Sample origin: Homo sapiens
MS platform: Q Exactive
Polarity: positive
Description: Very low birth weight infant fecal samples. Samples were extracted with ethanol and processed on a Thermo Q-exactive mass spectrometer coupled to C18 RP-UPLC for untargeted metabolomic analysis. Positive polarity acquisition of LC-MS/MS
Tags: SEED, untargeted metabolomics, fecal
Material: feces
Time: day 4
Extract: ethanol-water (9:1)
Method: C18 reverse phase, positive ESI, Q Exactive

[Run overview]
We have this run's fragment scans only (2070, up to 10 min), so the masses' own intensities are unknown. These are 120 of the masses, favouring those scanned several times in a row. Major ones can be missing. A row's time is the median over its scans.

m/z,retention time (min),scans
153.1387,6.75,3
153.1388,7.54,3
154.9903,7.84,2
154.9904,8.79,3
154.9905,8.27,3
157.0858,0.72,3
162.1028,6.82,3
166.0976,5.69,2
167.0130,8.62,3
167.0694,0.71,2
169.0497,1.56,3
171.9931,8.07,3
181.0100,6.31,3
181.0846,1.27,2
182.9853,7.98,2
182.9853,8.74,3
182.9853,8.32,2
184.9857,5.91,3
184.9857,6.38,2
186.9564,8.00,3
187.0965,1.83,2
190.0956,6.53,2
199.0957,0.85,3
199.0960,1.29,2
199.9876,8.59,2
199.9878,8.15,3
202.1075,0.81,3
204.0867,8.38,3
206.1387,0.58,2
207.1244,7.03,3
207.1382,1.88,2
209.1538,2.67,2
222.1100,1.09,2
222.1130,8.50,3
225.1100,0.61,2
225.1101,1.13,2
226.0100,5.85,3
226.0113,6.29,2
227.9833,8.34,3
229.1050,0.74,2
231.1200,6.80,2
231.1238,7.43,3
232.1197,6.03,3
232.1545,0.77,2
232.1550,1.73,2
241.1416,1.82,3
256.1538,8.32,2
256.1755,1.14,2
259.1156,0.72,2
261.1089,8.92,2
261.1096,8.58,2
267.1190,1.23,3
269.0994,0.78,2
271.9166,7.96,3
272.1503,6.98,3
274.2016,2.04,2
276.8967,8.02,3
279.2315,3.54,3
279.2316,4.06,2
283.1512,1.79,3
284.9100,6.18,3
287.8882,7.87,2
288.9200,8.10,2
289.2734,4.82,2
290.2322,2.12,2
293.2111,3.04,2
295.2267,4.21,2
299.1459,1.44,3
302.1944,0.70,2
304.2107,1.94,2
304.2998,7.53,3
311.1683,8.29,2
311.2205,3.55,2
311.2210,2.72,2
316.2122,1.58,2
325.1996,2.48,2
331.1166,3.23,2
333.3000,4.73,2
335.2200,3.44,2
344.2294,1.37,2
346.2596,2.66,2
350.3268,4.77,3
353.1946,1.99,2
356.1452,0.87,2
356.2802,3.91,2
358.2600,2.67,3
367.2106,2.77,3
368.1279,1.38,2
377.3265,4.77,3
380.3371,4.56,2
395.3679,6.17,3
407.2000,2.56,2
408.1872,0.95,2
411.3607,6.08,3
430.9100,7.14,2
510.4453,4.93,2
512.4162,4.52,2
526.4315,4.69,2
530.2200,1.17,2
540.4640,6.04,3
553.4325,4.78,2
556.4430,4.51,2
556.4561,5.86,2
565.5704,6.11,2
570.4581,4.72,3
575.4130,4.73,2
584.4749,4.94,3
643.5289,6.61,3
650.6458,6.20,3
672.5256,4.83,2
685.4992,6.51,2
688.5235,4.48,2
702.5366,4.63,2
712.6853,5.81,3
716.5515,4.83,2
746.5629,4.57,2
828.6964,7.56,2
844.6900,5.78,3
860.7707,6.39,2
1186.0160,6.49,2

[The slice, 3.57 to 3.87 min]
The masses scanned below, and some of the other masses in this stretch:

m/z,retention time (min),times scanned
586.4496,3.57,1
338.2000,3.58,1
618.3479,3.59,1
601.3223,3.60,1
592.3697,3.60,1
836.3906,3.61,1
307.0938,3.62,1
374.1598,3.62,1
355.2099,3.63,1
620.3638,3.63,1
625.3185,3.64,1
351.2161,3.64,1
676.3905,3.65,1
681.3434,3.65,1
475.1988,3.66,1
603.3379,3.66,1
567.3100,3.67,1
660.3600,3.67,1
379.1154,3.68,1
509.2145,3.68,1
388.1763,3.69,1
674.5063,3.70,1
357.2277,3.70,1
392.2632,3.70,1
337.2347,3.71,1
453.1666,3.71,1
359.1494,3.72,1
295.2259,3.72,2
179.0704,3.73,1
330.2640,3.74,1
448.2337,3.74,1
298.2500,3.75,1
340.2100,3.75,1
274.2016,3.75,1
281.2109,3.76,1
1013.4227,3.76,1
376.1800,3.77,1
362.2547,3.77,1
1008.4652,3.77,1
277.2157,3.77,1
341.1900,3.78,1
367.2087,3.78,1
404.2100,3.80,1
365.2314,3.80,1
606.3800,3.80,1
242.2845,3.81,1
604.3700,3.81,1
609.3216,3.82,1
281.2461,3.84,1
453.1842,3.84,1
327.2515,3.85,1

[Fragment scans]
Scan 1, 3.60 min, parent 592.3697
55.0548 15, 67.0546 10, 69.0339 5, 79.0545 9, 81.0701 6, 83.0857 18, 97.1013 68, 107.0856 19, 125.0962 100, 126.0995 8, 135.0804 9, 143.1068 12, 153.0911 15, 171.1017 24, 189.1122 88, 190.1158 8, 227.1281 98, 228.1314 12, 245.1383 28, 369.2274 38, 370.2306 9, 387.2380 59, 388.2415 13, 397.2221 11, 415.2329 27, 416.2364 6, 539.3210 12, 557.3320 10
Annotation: Likely formula C29H50O11 ([M+NH4]+, ion C29H54NO11+). Confidence 1.00.

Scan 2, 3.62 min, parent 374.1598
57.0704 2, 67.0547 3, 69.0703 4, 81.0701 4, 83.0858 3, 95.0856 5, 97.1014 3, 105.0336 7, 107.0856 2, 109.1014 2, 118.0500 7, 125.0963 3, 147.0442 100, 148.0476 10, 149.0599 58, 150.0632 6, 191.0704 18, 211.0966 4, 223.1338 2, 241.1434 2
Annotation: Peaks explained: 191.0704 C11H11O3+, 149.0599 C9H9O2+, 147.0442 C9H7O2+, 105.0336 C7H5O+, 95.0856 C7H11+, 81.0701 C6H9+. Likely formula C20H20O6 ([M+NH4]+, ion C20H24NO6+). Confidence 0.98.

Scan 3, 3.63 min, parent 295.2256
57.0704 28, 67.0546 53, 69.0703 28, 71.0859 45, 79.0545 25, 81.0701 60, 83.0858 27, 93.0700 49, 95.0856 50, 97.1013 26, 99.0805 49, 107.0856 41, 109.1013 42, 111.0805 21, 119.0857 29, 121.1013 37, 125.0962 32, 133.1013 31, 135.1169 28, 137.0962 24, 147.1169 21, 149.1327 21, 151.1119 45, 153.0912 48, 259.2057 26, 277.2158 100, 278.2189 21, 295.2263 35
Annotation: Composition C18H31O3+; not identified further. Confidence 1.00.

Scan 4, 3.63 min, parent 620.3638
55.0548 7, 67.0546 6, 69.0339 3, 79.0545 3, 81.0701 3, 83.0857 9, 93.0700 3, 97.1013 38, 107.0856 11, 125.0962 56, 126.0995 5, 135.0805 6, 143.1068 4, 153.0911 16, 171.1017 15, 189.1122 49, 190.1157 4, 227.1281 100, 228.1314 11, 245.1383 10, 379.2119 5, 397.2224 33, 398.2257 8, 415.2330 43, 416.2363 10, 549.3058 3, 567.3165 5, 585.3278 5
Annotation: Assigned ions: 415.2330 C21H35O8+, 397.2224 C21H33O7+, 227.1281 C12H19O4+, 189.1122 C9H17O4+, 125.0962 C8H13O+, 97.1013 C7H13+. Tentative composition C30H54NO12+.

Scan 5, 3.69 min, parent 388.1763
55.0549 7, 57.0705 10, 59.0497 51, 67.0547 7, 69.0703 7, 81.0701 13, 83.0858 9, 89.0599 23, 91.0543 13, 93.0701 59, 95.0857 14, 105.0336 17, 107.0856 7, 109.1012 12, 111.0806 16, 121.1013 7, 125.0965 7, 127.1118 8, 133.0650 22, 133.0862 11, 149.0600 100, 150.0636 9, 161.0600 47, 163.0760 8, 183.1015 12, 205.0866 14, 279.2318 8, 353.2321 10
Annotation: Likely formula C21H22O6 ([M+NH4]+, ion C21H26NO6+). Confidence 0.96.

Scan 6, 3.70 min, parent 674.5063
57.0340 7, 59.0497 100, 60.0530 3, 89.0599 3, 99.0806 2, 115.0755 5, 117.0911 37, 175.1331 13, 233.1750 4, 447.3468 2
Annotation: Assigned ions: 117.0911 C6H13O2+, 59.0497 C3H7O+. Best structure, with high confidence: PPG (11), CC(O)COC(C)COC(C)COC(C)COC(C)COC(C)COC(C)COC(C)COC(C)COC(C)COC(C)CO (C33H68O12, [M+NH4]+). Confidence 0.94. Likely class: Organooxygen compounds.
Candidates for C33H68O12 [M+NH4]+, with the chance of each: PPG (11), CC(O)COC(C)COC(C)COC(C)COC(C)COC(C)COC(C)COC(C)COC(C)COC(C)COC(C)CO: 0.94; not listed: 0.06

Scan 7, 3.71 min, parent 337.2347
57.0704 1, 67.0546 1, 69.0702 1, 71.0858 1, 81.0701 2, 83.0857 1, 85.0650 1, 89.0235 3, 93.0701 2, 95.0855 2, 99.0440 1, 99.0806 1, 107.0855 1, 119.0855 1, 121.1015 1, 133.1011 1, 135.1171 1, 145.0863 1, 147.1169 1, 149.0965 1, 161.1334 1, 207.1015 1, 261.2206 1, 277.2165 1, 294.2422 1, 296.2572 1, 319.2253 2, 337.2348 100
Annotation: Likely formula C18H34O4 ([M+Na]+, ion C18H34NaO4+). Confidence 0.95.

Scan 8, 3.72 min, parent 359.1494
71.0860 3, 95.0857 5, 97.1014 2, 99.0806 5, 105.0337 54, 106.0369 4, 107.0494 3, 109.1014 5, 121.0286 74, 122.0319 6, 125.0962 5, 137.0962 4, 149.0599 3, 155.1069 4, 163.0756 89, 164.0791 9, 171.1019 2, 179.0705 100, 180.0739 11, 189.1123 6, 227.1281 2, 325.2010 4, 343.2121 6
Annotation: Peaks explained: 179.0705 C10H11O3+, 163.0756 C10H11O2+. Likely formula C20H22O6 ([M+H]+, ion C20H23O6+). Confidence 0.99.

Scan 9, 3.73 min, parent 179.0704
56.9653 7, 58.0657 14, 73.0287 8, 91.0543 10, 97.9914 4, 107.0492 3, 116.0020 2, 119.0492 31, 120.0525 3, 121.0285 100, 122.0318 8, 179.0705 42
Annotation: Composition C10H11O3+; not identified further. Confidence 1.00.

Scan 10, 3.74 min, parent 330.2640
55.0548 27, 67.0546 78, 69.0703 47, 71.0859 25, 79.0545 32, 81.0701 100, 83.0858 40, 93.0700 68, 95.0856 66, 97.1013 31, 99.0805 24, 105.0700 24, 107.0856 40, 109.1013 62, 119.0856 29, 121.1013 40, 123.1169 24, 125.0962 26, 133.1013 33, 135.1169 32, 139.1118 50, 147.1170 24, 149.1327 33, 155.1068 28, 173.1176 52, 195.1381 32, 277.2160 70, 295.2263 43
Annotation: Likely formula C18H32O4 ([M+NH4]+, ion C18H36NO4+). Confidence 0.99.

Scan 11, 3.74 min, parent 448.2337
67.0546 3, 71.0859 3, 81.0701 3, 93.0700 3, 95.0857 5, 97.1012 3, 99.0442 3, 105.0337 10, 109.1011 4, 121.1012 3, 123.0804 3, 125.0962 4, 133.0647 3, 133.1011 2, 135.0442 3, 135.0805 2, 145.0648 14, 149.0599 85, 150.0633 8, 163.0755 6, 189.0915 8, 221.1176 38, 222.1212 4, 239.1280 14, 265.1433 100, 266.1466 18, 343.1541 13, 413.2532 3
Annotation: Likely formula C24H30O7 ([M+NH4]+, ion C24H34NO7+). Confidence 0.95.

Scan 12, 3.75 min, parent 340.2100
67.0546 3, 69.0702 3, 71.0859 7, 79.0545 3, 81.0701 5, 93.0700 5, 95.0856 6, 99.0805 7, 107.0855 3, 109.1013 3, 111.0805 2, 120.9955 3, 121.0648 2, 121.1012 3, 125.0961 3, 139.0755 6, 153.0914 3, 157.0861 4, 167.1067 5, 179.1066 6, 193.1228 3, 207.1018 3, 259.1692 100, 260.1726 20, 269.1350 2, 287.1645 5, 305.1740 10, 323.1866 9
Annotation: Peaks explained: 305.1740 C18H25O4+, 259.1692 C17H23O2+. Likely formula C18H26O5 ([M+NH4]+, ion C18H30NO5+). Confidence 0.96.

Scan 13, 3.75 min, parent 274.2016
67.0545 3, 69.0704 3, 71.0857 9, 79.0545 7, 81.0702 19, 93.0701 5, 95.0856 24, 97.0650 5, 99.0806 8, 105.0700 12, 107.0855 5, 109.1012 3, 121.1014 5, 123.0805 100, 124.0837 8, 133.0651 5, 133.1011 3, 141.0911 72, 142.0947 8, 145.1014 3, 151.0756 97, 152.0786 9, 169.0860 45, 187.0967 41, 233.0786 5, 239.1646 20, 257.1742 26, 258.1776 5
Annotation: Likely formula C14H24O4 ([M+NH4]+, ion C14H28NO4+). Confidence 0.99.

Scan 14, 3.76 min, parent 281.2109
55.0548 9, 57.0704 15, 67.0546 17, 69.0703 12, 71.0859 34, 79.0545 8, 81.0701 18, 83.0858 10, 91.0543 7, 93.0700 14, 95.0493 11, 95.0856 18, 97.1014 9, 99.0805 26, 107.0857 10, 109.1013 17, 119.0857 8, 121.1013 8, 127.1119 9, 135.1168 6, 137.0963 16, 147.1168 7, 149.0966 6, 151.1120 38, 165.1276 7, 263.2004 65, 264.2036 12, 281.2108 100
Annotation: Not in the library, but it fragments like FA 18:3;O offset by -14.0157 = -CH2. (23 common, 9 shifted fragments) Ion C17H29O3+, neutral C17H28O3. Suggests one CH2 fewer (demethylated form or lower homolog). The formula is firmer than the structure.

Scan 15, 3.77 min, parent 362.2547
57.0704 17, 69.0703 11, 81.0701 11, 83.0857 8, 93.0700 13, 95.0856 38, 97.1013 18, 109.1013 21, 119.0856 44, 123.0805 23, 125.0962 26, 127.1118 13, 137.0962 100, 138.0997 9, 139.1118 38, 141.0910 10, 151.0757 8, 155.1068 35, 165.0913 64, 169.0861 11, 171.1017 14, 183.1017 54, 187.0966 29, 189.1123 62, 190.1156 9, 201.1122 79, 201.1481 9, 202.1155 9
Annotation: Fragments: 201.1122 C10H17O4+, 189.1123 C9H17O4+, 165.0913 C10H13O2+, 137.0962 C9H13O+. Likely formula C18H32O6 ([M+NH4]+, ion C18H36NO6+). Confidence 0.99. Likely class: Fatty Acyls.

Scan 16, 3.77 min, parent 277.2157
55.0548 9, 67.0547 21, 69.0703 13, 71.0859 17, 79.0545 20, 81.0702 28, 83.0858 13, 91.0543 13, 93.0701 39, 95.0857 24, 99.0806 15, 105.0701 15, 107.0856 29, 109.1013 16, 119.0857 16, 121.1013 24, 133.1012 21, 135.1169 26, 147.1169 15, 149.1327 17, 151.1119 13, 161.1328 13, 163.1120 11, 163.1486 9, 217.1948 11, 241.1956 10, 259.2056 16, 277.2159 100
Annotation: Elutes with scan 10, and together they fit one molecule, C18H32O4, as [M+NH4]+ there and [M+H-2H2O]+ here. So this ion is probably C18H29O2+.

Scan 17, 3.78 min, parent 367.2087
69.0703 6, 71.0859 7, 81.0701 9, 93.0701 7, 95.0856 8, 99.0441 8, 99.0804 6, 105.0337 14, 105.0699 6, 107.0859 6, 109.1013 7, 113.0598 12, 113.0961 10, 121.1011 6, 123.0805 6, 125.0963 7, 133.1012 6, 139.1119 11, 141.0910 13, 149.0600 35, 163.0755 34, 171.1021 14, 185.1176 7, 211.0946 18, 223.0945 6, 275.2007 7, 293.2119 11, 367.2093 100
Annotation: Appears at about the same time as scan 15, and the two masses fit one molecule, C18H32O6, as [M+NH4]+ there and [M+Na]+ here. That would make the ion C18H32NaO6+.

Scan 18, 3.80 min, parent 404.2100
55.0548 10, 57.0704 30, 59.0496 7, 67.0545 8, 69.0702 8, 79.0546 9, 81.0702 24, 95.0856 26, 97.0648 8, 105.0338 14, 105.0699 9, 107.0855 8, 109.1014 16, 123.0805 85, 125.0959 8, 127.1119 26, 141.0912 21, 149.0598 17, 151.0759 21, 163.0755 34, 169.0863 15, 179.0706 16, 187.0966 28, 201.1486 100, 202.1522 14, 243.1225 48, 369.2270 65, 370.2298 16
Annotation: Likely formula C22H26O6 ([M+NH4]+, ion C22H30NO6+). Confidence 0.94.

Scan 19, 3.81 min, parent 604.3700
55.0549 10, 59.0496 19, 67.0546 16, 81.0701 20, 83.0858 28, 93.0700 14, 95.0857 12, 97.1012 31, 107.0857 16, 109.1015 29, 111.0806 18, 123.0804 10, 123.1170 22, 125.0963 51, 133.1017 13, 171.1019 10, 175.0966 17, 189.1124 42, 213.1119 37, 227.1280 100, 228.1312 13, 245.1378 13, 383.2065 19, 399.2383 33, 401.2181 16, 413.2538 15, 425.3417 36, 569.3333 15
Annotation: Likely formula C30H50O11 ([M+NH4]+, ion C30H54NO11+). Confidence 0.99. Likely class: Glycerolipids.

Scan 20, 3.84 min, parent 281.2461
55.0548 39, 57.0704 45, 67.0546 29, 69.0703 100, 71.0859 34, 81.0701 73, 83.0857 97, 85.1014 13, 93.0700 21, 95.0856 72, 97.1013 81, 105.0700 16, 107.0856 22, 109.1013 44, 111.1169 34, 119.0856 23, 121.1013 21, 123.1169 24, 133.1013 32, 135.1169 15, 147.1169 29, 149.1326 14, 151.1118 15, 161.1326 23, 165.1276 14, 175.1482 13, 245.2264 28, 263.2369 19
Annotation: Composition C18H33O2+; not identified further. Confidence 1.00. Likely class: Fatty Acyls.

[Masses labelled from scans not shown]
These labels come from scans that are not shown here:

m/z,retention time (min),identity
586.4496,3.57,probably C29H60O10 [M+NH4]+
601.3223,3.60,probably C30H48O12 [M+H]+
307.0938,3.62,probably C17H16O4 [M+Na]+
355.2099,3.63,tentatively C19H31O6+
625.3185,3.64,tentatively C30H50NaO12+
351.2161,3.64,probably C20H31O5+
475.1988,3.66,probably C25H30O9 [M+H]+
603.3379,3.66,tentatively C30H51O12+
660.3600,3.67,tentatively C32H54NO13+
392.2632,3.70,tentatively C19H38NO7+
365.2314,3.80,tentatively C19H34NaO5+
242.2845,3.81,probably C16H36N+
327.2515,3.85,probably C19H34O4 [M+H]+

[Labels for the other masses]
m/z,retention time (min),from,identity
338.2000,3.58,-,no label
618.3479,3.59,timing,probably [M+NH4]+ of the molecule that gives 601.3223 (C30H48O12)
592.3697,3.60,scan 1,probably C29H50O11 [M+NH4]+
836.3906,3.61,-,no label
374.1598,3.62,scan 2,probably C20H20O6 [M+NH4]+
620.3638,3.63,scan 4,tentatively C30H54NO12+
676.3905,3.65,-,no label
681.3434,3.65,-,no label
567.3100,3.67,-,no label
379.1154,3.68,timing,probably [M+Na]+ of the molecule that gives 374.1598 (C20H20O6)
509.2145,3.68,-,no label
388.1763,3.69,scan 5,probably C21H22O6 [M+NH4]+
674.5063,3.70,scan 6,"PPG (11), C33H68O12 [M+NH4]+, usually a lab contaminant"
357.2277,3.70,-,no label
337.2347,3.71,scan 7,probably C18H34O4 [M+Na]+
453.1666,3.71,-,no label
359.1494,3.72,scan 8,probably C20H22O6 [M+H]+
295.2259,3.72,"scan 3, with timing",probably [M+H-H2O]+ of the molecule that gives 330.2640 (C18H32O4)
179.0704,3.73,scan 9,C10H11O3+
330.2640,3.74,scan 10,probably C18H32O4 [M+NH4]+
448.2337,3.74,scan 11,probably C24H30O7 [M+NH4]+
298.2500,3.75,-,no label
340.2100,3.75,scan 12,probably C18H26O5 [M+NH4]+
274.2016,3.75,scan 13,probably C14H24O4 [M+NH4]+
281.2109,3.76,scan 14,C17H29O3+
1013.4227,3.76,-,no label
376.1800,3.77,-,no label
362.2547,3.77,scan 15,probably C18H32O6 [M+NH4]+
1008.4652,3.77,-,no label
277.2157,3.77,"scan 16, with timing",probably [M+H-2H2O]+ of the molecule that gives 330.2640 (C18H32O4)
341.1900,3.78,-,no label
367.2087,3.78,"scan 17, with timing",probably [M+Na]+ of the molecule that gives 362.2547 (C18H32O6)
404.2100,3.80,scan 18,probably C22H26O6 [M+NH4]+
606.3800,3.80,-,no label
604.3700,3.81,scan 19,probably C30H50O11 [M+NH4]+
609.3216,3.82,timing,probably [M+Na]+ of the molecule that gives 604.3700 (C30H50O11)
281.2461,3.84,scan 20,C18H33O2+
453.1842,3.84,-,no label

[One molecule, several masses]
- At 3.60 min, 2 masses probably come from one molecule, C30H48O12: 601.3223 [M+H]+ and 618.3479 [M+NH4]+.
- At 3.62 min, 2 masses probably come from one molecule, C20H20O6: 374.1598 [M+NH4]+ and 379.1154 [M+Na]+.
- At 3.74 min, 3 masses probably come from one molecule, C18H32O4: 330.2640 [M+NH4]+, 295.2259 [M+H-H2O]+ and 277.2157 [M+H-2H2O]+.
- At 3.77 min, 2 masses probably come from one molecule, C18H32O6: 362.2547 [M+NH4]+ and 367.2087 [M+Na]+.
- At 3.81 min, 2 masses probably come from one molecule, C30H50O11: 604.3700 [M+NH4]+ and 609.3216 [M+Na]+.